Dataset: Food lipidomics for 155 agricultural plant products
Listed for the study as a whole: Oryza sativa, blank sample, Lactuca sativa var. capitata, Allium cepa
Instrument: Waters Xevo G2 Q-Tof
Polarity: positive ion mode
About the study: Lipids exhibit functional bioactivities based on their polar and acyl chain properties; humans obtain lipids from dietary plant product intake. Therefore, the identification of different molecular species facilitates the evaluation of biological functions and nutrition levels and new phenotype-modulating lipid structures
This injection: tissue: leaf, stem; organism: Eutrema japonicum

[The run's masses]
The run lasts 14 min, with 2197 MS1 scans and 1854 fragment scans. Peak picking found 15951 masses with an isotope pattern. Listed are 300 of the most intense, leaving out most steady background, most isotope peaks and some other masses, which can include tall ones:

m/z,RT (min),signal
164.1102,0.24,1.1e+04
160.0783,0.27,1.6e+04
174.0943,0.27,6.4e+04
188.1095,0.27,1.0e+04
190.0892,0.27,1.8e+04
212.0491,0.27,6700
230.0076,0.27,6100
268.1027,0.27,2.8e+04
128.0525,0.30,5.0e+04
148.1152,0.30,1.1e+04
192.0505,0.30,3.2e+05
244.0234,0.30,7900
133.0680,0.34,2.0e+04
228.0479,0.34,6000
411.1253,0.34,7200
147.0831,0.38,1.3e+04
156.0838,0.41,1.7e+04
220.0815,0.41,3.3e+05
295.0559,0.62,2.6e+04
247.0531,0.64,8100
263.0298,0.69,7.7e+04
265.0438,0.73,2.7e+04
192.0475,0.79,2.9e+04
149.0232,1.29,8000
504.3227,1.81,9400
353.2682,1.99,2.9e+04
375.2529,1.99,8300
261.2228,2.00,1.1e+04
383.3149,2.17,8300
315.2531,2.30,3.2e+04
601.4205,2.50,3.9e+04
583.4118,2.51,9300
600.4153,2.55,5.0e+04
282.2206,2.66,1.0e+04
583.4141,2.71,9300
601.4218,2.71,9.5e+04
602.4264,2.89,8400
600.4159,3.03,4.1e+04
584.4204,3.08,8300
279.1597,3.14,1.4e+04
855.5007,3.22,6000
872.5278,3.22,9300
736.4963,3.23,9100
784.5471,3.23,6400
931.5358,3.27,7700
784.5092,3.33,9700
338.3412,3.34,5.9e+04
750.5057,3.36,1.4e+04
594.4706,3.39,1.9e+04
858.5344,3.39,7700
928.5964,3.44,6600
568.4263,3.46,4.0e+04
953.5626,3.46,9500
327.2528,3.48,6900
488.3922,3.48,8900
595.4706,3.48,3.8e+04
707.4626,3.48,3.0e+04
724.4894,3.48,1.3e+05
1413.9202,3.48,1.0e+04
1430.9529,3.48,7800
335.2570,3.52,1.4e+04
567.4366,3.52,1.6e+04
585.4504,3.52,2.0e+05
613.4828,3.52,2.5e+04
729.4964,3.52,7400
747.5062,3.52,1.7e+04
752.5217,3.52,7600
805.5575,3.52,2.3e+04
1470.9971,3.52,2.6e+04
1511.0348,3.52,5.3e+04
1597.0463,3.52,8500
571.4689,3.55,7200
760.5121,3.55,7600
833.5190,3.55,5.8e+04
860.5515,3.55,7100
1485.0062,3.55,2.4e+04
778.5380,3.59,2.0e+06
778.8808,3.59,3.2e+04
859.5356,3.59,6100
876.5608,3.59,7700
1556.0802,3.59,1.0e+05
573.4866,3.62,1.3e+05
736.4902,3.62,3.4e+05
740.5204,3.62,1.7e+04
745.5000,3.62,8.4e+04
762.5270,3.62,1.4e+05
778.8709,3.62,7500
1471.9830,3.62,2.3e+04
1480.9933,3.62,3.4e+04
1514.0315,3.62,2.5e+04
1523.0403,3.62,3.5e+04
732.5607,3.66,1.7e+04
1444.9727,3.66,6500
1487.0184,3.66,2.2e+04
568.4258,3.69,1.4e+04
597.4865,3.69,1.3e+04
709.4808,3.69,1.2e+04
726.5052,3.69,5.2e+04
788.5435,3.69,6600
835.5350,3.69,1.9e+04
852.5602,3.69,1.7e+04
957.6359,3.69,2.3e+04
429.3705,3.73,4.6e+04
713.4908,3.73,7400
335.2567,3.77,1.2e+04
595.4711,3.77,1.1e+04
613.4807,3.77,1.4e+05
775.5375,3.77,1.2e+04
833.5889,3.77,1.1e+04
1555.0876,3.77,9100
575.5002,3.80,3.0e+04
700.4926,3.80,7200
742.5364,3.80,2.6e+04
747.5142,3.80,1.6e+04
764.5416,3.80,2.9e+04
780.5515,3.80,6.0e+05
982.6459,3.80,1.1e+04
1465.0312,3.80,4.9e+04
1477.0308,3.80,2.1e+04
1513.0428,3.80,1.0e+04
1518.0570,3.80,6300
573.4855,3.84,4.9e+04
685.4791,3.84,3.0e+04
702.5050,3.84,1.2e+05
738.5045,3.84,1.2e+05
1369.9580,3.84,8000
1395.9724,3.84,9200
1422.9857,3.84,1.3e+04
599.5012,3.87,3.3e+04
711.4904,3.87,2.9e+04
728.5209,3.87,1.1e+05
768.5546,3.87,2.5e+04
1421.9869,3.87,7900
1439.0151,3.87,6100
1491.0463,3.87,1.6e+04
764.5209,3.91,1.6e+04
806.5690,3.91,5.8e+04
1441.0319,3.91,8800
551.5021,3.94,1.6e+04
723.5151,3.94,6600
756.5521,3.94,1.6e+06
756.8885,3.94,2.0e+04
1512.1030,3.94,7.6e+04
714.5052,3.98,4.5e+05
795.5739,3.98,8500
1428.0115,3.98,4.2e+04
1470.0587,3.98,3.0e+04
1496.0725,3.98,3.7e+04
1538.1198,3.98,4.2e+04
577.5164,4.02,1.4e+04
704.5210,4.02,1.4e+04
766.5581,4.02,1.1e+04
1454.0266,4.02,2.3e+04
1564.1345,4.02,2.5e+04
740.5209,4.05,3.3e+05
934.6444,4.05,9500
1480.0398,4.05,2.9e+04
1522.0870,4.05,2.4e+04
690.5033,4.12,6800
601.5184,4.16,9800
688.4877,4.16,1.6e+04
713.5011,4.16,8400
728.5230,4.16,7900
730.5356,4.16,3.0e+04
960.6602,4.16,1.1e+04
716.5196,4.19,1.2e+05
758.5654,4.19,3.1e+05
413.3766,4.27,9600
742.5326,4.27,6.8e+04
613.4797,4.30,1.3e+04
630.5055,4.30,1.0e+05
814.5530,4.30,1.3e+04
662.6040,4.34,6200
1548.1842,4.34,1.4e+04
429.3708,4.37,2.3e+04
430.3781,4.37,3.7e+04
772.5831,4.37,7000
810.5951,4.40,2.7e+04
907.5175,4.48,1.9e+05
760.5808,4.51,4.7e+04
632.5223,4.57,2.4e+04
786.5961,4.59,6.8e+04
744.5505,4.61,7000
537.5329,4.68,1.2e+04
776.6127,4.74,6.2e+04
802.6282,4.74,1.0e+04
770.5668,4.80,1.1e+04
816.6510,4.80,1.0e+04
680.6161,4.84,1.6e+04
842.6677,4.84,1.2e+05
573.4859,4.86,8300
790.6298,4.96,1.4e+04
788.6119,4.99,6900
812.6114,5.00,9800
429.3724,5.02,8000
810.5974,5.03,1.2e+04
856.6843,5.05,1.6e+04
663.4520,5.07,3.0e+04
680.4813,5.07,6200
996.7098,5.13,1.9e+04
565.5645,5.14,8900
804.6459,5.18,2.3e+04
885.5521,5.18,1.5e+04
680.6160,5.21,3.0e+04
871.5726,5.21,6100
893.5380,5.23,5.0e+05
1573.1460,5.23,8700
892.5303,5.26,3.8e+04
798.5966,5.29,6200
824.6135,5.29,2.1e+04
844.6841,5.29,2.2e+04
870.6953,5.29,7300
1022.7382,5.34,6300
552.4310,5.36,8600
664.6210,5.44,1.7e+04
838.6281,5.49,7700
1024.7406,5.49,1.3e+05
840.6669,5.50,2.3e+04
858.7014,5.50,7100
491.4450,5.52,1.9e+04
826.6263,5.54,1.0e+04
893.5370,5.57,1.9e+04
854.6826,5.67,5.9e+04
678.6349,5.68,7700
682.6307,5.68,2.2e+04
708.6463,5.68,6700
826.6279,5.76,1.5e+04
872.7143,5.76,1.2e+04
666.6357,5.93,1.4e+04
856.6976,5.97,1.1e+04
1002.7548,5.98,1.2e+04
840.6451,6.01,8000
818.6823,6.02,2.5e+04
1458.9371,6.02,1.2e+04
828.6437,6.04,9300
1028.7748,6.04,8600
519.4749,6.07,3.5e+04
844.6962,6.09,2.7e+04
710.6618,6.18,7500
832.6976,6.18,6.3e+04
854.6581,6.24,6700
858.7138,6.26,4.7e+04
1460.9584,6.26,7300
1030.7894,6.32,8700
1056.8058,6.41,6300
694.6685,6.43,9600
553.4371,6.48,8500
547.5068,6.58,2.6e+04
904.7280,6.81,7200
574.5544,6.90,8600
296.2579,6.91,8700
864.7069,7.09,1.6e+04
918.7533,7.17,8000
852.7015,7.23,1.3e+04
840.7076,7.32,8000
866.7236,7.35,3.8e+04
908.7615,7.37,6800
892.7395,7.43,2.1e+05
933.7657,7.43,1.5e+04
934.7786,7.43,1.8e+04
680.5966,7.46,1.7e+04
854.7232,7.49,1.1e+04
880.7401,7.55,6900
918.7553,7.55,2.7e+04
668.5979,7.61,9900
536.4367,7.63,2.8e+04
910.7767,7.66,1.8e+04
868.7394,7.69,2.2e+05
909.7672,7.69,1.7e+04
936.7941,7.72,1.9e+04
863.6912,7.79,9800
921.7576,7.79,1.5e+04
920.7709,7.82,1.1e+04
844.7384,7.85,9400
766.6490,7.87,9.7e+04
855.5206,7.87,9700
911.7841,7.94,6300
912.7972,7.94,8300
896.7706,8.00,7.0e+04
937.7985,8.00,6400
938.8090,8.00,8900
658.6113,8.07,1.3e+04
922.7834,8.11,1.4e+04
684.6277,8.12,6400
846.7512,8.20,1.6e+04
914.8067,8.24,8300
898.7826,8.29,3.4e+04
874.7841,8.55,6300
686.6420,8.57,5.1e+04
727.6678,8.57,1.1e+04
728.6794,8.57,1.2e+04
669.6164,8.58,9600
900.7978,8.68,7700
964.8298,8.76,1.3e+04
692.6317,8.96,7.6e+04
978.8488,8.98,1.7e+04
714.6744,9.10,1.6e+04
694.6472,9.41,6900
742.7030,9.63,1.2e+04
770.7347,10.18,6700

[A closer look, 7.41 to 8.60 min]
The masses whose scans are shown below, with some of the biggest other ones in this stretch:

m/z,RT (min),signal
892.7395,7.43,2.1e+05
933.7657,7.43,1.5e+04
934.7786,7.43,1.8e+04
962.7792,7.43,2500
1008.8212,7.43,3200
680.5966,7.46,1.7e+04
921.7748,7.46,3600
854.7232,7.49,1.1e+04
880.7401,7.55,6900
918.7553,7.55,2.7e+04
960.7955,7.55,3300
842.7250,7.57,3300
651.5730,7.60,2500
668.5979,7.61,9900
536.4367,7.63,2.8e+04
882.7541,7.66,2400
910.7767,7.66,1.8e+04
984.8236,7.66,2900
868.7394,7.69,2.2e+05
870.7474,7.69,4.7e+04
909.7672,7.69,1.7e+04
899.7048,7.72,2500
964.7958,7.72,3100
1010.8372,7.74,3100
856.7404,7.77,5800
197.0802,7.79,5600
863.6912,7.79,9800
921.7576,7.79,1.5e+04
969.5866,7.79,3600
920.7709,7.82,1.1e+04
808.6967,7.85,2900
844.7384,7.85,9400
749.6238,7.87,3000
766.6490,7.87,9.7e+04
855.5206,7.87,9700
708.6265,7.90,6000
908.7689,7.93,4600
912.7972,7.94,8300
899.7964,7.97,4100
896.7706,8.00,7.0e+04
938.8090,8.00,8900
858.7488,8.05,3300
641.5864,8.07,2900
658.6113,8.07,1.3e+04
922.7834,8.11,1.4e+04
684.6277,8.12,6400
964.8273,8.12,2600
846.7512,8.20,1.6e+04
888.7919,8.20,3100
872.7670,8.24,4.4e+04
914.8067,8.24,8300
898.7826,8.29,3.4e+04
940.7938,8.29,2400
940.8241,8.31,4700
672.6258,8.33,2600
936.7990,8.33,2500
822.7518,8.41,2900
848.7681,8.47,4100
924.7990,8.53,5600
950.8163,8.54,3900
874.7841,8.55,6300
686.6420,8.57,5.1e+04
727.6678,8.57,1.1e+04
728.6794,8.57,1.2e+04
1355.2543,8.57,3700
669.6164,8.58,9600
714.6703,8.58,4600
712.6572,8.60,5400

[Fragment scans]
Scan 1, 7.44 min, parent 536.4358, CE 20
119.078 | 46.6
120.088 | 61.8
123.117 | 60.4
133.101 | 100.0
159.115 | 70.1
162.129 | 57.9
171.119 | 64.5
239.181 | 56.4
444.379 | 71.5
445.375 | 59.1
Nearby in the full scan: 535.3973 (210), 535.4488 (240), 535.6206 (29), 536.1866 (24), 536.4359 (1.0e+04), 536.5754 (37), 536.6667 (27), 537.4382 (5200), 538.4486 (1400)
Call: Precursor loses C3H9NO2 to 445.375. Fragments with one fitting formula: 123.117 C9H15+.

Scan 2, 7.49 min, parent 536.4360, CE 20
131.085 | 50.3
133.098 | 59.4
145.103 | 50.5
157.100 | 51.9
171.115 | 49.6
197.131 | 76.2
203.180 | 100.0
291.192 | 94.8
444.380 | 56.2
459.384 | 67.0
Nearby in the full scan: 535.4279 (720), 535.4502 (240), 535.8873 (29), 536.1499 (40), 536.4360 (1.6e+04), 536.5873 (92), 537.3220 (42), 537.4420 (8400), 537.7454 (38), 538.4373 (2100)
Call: No confident match or formula.

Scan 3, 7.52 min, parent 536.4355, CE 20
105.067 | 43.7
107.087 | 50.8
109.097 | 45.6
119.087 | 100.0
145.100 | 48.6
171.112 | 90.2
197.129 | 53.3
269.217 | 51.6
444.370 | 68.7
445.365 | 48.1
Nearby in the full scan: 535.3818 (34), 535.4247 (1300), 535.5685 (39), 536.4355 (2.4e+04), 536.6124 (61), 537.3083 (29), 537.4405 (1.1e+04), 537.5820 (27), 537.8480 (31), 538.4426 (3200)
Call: Fragments with one fitting formula: 107.087 C8H11+.

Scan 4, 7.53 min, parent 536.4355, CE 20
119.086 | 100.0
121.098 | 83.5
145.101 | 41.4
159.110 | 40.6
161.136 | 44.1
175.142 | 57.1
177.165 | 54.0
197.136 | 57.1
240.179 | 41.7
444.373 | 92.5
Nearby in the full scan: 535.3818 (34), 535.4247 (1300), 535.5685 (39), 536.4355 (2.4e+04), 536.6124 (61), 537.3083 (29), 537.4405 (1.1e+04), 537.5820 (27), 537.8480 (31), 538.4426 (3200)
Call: Unknown.

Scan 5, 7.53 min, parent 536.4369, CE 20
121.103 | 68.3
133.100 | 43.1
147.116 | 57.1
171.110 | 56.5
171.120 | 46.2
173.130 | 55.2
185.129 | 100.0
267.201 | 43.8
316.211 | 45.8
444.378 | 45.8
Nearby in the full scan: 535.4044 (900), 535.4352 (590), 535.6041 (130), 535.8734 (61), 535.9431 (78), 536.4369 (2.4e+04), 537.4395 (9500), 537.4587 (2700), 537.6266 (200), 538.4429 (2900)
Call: No annotation.

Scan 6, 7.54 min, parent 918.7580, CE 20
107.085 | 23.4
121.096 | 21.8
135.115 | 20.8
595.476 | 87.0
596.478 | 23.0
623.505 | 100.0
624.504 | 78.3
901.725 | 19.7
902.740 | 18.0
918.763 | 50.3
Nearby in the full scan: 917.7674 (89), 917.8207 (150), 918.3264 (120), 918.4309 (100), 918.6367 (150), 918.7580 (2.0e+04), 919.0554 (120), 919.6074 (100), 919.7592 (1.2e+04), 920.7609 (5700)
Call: The ion is C59H100NO6+. A better scan would help confirm this.
Peak assignments:
  107.085 = C8H11+
  135.115 = C10H15+
  595.476 = C39H63O4+
  623.505 = C41H67O4+
  624.504 = C40H66NO4+
  901.725 = C59H97O6+ (NH3 lost)
  918.763 = C59H100NO6+ (precursor)

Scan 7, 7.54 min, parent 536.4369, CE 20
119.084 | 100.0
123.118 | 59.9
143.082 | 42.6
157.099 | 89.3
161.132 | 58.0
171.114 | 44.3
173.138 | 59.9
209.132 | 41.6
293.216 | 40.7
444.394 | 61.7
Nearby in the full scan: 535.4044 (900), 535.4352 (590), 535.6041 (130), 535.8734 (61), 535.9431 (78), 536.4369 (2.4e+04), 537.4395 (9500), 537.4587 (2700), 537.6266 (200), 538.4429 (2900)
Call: Fragments with one fitting formula: 123.118 C9H15+.

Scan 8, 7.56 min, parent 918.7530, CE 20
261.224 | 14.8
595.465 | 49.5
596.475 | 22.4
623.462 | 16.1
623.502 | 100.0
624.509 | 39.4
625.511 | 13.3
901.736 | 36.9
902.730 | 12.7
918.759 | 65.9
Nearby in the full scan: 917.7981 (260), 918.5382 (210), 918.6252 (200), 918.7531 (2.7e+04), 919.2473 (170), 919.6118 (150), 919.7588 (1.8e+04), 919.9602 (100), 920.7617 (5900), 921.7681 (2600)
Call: The ion is C59H100NO6+. Likely class: Glycerolipids.
Peak assignments:
  261.224 = C18H29O+
  623.462 = C40H63O5+
  623.502 = C41H67O4+
  901.736 = C59H97O6+ (NH3 lost)
  902.730 = C58H96NO6+ (CH4 lost)
  918.759 = C59H100NO6+ (precursor)

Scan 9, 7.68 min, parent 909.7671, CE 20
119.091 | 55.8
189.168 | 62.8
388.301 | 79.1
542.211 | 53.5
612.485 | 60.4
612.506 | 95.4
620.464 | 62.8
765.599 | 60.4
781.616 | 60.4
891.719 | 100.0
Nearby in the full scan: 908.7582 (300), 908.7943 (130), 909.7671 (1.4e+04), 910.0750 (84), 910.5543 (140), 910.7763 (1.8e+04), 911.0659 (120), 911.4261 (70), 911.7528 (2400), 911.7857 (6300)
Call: The ion is C57H101N2O6+. Another ion of the same compound would help confirm this.

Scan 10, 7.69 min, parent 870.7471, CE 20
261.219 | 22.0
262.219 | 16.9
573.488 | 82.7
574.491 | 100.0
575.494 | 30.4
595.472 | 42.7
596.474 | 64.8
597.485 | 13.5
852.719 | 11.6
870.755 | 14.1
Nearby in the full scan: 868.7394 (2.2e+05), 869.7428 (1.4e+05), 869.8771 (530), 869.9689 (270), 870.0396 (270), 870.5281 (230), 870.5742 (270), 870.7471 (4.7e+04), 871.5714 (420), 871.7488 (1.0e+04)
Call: Best ion formula, uncertain: C55H98NO6+. The selected precursor is its M+2 isotope peak.

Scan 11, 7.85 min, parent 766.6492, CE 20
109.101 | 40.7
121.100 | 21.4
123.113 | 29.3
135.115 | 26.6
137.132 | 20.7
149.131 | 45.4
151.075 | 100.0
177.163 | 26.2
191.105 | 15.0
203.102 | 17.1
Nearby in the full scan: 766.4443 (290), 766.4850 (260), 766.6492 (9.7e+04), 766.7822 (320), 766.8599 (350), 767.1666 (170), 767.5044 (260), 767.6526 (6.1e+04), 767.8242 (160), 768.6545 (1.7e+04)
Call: Likely formula C53H80O2 ([M+NH4]+, ion C53H84NO2+). A better scan would help confirm this.
Peak assignments:
  109.101 = C8H13+
  137.132 = C10H17+
  151.075 = C9H11O2+
  177.163 = C13H21+
  191.105 = C12H15O2+
Ranked candidates for C53H80O2 [M+NH4]+:
  33% Plastoquinone, CC(C)=CCCC(C)=CCCC(C)=CCCC(C)=CCCC(C)=CCCC(C)=CCCC(C)=CCCC(C)=CCCC(C)=CCC1=CC(=O)C(C)=C(C)C1=O
  3% CC(C)=CCCC(C)=CCCC(C)=CCCC(C)=CCCC(C)=CCCC=C(C)CCC(C)=CCCC(C)=CCCC(C)=CCC1=CC(=O)C(C)=C(C)C1=O
  64% not listed

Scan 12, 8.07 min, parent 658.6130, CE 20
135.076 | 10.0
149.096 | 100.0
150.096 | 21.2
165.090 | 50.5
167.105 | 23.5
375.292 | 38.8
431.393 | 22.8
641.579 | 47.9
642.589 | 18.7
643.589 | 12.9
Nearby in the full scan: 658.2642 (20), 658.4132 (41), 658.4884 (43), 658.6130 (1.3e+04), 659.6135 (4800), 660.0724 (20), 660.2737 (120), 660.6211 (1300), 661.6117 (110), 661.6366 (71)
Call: Likely formula C43H76O3 ([M+NH4]+, ion C43H80NO3+).
Peak assignments:
  149.096 = C10H13O+
  165.090 = C10H13O2+
  167.105 = C10H15O2+
  375.292 = C24H39O3+
  431.393 = C29H51O2+
  642.589 = C42H76NO3+ (CH4 lost)
Ranked candidates for C43H76O3 [M+NH4]+:
  28% CCCCCCCCCCCCCC(=O)Oc1c(C)c(C)c2c(c1C)CCC(C)(CCCC(C)CCCC(C)CCCC(C)C)O2
  20% CCCCCCCCCCCCCCCCC1(C)CCc2c(C)c(OC(=O)CCCCCCCCCCCCC)c(C)c(C)c2O1
  52% not listed

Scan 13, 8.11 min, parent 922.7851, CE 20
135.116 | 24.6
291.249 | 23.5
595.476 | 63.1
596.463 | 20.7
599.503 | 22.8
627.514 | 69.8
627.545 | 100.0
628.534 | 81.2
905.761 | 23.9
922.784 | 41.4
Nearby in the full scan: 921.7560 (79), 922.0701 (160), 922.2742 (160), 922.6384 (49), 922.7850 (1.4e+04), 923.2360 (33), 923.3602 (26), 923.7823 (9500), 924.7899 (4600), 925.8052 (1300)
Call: The ion is C59H104NO6+.
Peak assignments:
  135.116 = C10H15+
  595.476 = C39H63O4+
  596.463 = C38H62NO4+
  599.503 = C39H67O4+
  628.534 = C40H70NO4+
  905.761 = C59H101O6+ (NH3 lost)
  922.784 = C59H104NO6+ (precursor)

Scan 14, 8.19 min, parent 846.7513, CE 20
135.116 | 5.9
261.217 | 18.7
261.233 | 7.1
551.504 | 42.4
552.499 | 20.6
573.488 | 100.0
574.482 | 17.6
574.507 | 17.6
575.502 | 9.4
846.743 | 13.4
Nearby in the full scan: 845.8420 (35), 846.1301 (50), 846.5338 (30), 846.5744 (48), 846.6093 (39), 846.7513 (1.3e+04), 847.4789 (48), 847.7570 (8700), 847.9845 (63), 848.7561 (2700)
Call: The ion is C53H100NO6+.
Peak assignments:
  135.116 = C10H15+
  551.504 = C35H67O4+
  552.499 = C34H66NO4+
  573.488 = C37H65O4+
  574.482 = C36H64NO4+
  574.507 = C33H68NO6+
  575.502 = C37H67O4+

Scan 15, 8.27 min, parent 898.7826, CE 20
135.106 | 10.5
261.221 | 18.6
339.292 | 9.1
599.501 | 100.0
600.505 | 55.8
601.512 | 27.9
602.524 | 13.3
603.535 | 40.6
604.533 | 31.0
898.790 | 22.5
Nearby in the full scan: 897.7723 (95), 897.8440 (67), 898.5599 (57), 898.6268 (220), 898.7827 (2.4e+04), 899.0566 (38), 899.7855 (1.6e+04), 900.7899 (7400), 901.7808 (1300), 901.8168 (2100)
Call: The ion is C57H104NO6+. Likely class: Glycerolipids.
Peak assignments:
  261.221 = C18H29O+
  599.501 = C39H67O4+
  600.505 = C38H66NO4+
  601.512 = C39H69O4+
  603.535 = C39H71O4+
  604.533 = C38H70NO4+
  898.790 = C57H104NO6+ (precursor)

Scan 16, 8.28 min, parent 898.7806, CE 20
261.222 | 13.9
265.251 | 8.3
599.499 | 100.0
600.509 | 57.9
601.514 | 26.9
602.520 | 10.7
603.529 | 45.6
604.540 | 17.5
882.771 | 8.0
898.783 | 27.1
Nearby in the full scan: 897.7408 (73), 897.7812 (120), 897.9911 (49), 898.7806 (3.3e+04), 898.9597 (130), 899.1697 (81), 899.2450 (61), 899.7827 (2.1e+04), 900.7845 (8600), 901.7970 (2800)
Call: Lipid: TG 54:5 (C57H100O6, [M+NH4]+). Sum composition; the individual chains are not resolved.
Peak assignments:
  261.222 = C18H29O+
  265.251 = C18H33O+
  599.499 = C39H67O4+
  603.529 = C39H71O4+
  898.783 = C57H104NO6+ (precursor)

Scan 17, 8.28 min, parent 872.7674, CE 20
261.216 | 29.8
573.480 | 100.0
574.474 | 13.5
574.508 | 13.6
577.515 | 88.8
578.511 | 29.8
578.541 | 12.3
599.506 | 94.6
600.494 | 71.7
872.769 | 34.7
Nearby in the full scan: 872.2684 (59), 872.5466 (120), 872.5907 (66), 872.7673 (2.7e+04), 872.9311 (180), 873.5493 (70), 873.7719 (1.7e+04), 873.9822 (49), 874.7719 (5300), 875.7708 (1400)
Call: The ion is C55H102NO6+.
Peak assignments:
  574.508 = C33H68NO6+
  577.515 = C37H69O4+
  578.511 = C36H68NO4+
  599.506 = C39H67O4+
  600.494 = C38H66NO4+
  872.769 = C55H102NO6+ (precursor)

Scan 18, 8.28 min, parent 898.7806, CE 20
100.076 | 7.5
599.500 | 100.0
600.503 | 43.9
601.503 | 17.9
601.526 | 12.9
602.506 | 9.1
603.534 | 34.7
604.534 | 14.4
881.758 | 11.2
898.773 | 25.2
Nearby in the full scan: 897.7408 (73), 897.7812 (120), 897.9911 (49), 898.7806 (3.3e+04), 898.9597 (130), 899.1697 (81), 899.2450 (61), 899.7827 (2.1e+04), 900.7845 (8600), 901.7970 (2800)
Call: The ion is C57H104NO6+. Likely class: Glycerolipids.
Peak assignments:
  599.500 = C39H67O4+
  603.534 = C39H71O4+
  604.534 = C38H70NO4+
  881.758 = C57H101O6+ (NH3 lost)

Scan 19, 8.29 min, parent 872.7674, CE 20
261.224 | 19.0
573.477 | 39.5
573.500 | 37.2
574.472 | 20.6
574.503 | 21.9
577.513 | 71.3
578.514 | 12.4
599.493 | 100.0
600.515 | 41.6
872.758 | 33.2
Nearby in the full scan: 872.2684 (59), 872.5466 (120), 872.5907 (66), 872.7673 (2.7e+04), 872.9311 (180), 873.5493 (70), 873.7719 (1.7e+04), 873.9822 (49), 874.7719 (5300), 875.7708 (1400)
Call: The ion is C55H102NO6+.
Peak assignments:
  261.224 = C18H29O+
  574.503 = C33H68NO6+
  577.513 = C37H69O4+
  600.515 = C35H70NO6+

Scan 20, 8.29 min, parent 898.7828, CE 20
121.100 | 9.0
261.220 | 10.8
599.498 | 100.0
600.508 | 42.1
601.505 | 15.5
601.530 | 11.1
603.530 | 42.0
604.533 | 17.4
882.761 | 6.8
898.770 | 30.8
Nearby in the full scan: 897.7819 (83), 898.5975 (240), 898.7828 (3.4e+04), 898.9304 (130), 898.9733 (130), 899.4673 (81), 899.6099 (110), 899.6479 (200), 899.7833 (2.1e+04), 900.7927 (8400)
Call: Lipid: TG 54:5 (C57H100O6, [M+NH4]+).
Peak assignments:
  261.220 = C18H29O+
  599.498 = C39H67O4+
  603.530 = C39H71O4+
  882.761 = C56H100NO6+ (CH4 lost)

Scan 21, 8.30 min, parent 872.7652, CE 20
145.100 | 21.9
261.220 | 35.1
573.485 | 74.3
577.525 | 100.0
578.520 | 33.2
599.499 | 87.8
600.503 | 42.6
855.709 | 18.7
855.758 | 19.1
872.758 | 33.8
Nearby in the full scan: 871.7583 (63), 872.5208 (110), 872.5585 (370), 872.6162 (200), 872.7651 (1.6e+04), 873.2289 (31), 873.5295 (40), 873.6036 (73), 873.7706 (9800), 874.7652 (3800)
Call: The ion is C55H102NO6+.
Peak assignments:
  145.100 = C11H13+
  261.220 = C18H29O+
  573.485 = C37H65O4+
  577.525 = C37H69O4+
  578.520 = C36H68NO4+
  599.499 = C39H67O4+

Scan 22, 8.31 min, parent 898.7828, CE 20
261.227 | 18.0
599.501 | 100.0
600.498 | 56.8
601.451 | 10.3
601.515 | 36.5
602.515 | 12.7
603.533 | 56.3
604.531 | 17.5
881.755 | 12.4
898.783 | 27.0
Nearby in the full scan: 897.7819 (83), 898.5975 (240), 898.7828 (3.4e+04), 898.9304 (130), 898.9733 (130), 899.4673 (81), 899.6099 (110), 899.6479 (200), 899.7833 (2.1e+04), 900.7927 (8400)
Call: The ion is C57H104NO6+.
Peak assignments:
  599.501 = C39H67O4+
  600.498 = C38H66NO4+
  601.451 = C37H61O6+
  601.515 = C39H69O4+
  602.515 = C38H68NO4+
  603.533 = C39H71O4+
  604.531 = C38H70NO4+
  881.755 = C57H101O6+ (NH3 lost)
  898.783 = C57H104NO6+ (precursor)

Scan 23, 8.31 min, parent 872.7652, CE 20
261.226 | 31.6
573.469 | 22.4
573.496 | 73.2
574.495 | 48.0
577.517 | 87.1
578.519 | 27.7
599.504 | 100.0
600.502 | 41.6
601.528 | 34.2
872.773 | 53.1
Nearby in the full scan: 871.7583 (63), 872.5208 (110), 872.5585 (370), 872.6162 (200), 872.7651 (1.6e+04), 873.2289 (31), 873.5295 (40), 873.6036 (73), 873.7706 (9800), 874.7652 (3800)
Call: The ion is C55H102NO6+.
Peak assignments:
  577.517 = C37H69O4+
  599.504 = C39H67O4+
  600.502 = C38H66NO4+
  872.773 = C55H102NO6+ (precursor)

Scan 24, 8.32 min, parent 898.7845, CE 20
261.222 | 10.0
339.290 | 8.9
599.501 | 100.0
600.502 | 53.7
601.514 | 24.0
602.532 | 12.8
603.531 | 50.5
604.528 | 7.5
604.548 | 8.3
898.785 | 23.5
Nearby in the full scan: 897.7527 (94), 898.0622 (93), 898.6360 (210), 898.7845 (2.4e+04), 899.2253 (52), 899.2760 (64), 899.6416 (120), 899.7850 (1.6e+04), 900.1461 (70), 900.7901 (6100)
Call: The ion is C57H104NO6+.
Peak assignments:
  261.222 = C18H29O+
  339.290 = C21H39O3+
  599.501 = C39H67O4+
  600.502 = C38H66NO4+
  601.514 = C39H69O4+
  602.532 = C35H72NO6+
  603.531 = C39H71O4+
  604.528 = C38H70NO4+
  604.548 = C35H74NO6+
  898.785 = C57H104NO6+ (precursor)

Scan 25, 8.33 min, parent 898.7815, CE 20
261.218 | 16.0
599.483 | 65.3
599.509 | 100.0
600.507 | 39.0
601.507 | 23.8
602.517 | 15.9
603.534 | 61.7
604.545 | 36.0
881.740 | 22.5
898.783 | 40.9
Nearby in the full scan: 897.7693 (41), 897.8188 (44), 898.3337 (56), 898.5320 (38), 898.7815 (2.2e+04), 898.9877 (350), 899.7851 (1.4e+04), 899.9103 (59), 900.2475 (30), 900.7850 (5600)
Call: The ion is C57H104NO6+.
Peak assignments:
  599.509 = C39H67O4+
  602.517 = C38H68NO4+
  603.534 = C39H71O4+
  898.783 = C57H104NO6+ (precursor)

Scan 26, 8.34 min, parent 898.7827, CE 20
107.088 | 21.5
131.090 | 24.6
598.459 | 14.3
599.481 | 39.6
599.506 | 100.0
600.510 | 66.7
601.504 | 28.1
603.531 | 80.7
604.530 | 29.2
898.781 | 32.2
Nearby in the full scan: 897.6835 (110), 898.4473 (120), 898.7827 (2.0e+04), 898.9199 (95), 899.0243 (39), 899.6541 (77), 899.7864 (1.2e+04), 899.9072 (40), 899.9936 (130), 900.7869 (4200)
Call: The ion is C57H104NO6+.
Peak assignments:
  599.506 = C39H67O4+
  603.531 = C39H71O4+
  604.530 = C38H70NO4+
  898.781 = C57H104NO6+ (precursor)

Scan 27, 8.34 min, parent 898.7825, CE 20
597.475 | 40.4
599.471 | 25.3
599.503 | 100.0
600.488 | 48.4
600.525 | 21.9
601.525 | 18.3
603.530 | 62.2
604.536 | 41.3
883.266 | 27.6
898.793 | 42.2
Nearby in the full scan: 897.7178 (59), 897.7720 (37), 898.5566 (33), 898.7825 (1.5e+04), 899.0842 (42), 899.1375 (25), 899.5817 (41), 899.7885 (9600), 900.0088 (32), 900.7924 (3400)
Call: The ion is C57H104NO6+.
Peak assignments:
  599.471 = C38H63O5+
  599.503 = C39H67O4+
  600.525 = C35H70NO6+
  603.530 = C39H71O4+
  604.536 = C38H70NO4+
  898.793 = C57H104NO6+ (precursor)

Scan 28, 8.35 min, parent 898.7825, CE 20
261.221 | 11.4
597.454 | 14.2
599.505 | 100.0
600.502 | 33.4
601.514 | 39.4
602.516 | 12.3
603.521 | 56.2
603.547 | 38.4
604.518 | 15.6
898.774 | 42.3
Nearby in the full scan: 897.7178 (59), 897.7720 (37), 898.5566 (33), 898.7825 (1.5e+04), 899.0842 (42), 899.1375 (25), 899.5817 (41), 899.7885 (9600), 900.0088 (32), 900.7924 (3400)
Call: The ion is C57H104NO6+.
Peak assignments:
  261.221 = C18H29O+
  599.505 = C39H67O4+
  600.502 = C38H66NO4+
  601.514 = C39H69O4+

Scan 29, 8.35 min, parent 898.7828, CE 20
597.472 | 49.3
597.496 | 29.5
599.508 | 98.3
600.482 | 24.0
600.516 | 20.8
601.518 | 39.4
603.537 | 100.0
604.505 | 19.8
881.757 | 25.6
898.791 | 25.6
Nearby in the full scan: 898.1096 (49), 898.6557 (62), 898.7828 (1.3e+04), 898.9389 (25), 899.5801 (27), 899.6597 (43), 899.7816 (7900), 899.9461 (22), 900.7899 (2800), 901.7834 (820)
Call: The ion is C57H104NO6+.
Peak assignments:
  599.508 = C39H67O4+
  600.516 = C35H70NO6+
  601.518 = C39H69O4+
  603.537 = C39H71O4+
  881.757 = C57H101O6+ (NH3 lost)
  898.791 = C57H104NO6+ (precursor)

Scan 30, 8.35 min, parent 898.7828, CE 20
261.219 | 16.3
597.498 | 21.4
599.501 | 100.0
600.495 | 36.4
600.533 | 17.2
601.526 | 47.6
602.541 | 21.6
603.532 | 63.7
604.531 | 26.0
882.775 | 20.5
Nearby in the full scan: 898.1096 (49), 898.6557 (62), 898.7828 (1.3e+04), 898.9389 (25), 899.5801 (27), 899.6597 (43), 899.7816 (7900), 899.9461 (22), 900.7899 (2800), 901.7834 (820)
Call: The ion is C57H104NO6+.
Peak assignments:
  261.219 = C18H29O+
  599.501 = C39H67O4+
  600.495 = C38H66NO4+
  600.533 = C39H70NO3+
  602.541 = C35H72NO6+
  603.532 = C39H71O4+
  604.531 = C38H70NO4+

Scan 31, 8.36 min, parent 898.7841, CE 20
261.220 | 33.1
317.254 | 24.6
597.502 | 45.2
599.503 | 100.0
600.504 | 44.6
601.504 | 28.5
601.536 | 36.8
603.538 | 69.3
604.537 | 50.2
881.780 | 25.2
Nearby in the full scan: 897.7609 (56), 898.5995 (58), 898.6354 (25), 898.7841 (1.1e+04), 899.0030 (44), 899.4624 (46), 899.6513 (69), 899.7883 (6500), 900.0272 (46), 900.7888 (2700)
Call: The ion is C57H104NO6+.
Peak assignments:
  261.220 = C18H29O+
  597.502 = C36H69O6+
  599.503 = C39H67O4+
  601.536 = C36H73O6+
  603.538 = C39H71O4+
  604.537 = C38H70NO4+

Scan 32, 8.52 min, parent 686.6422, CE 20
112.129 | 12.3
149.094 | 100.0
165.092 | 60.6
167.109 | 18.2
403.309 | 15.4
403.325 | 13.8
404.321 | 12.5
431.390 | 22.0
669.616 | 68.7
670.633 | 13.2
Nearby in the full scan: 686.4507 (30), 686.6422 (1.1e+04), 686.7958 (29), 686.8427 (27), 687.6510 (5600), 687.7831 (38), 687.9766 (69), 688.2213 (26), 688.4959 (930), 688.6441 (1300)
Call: Likely formula C45H80O3 ([M+NH4]+, ion C45H84NO3+).
Peak assignments:
  149.094 = C10H13O+
  165.092 = C10H13O2+
  403.325 = C26H43O3+
  431.390 = C29H51O2+
  669.616 = C45H81O3+ (NH3 lost)
Ranked candidates for C45H80O3 [M+NH4]+:
  11% CCCCCCCCCCCCCCCC(=O)Oc1c(C)c(C)c2c(c1C)CCC(C)(CCCC(C)CCCC(C)CCCC(C)C)O2
  11% CCCCCCCCCCCCCCCCC1(C)CCc2c(C)c(OC(=O)CCCCCCCCCCCCCCC)c(C)c(C)c2O1
  78% not listed

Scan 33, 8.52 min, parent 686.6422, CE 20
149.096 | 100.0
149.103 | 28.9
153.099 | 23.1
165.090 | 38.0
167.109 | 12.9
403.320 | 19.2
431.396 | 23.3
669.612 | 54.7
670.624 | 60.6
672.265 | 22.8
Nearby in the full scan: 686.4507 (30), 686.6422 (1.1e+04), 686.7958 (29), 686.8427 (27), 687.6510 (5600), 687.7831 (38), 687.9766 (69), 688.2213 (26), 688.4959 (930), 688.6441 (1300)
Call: The ion is C45H84NO3+.
Peak assignments:
  149.096 = C10H13O+
  165.090 = C10H13O2+
  403.320 = C26H43O3+
  669.612 = C45H81O3+ (NH3 lost)

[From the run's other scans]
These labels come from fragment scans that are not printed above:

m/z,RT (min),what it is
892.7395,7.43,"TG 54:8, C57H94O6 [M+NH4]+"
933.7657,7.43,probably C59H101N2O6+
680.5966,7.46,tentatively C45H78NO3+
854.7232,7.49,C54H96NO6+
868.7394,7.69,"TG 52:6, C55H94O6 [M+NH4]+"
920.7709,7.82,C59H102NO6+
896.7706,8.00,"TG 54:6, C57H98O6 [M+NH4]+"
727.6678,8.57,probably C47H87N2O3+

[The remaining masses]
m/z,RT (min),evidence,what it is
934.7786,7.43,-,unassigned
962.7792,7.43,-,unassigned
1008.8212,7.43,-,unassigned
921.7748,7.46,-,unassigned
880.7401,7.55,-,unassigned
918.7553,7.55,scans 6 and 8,probably C59H100NO6+
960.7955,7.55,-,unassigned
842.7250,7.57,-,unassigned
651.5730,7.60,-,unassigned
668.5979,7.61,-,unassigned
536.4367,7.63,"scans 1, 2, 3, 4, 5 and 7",unassigned
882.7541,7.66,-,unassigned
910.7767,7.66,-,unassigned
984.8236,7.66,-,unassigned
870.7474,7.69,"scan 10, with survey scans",probably an isotope peak of 868.7394
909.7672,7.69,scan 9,probably C57H101N2O6+
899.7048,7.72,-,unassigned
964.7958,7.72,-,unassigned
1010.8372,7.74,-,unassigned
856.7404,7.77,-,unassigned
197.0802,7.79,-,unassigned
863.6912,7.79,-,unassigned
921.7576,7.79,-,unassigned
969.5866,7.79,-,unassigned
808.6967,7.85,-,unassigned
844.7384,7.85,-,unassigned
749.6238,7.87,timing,probably [M+H]+ of the molecule that gives 766.6490 (C53H80O2)
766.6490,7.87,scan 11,probably C53H80O2 [M+NH4]+
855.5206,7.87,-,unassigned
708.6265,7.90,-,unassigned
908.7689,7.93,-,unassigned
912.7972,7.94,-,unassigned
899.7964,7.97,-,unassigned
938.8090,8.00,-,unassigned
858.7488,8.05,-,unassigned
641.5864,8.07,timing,probably [M+H]+ of the molecule that gives 658.6113 (C43H76O3)
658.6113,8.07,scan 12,probably C43H76O3 [M+NH4]+
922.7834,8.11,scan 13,C59H104NO6+
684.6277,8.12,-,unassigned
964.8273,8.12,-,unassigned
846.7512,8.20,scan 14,C53H100NO6+
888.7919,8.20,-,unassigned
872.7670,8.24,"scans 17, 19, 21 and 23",C55H102NO6+
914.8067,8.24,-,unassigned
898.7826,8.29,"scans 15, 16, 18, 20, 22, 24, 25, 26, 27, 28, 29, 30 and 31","TG 54:5, C57H100O6 [M+NH4]+"
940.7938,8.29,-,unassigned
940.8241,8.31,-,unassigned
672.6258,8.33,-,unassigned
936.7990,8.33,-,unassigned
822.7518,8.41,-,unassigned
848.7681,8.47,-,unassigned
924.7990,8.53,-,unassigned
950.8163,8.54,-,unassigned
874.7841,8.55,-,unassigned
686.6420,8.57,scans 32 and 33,probably C45H80O3 [M+NH4]+
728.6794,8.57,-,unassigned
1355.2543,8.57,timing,probably [2M+NH4]+ of the molecule that gives 686.6420 (C45H80O3)
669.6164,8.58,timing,probably [M+H]+ of the molecule that gives 686.6420 (C45H80O3)
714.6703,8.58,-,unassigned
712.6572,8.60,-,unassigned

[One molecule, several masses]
- At 7.87 min, 2 masses probably come from one molecule, C53H80O2: 766.6490 [M+NH4]+ and 749.6238 [M+H]+.
- At 8.07 min, 2 masses probably come from one molecule, C43H76O3: 658.6113 [M+NH4]+ and 641.5864 [M+H]+.
- At 8.57 min, 3 masses probably come from one molecule, C45H80O3: 686.6420 [M+NH4]+, 669.6164 [M+H]+ and 1355.2543 [2M+NH4]+.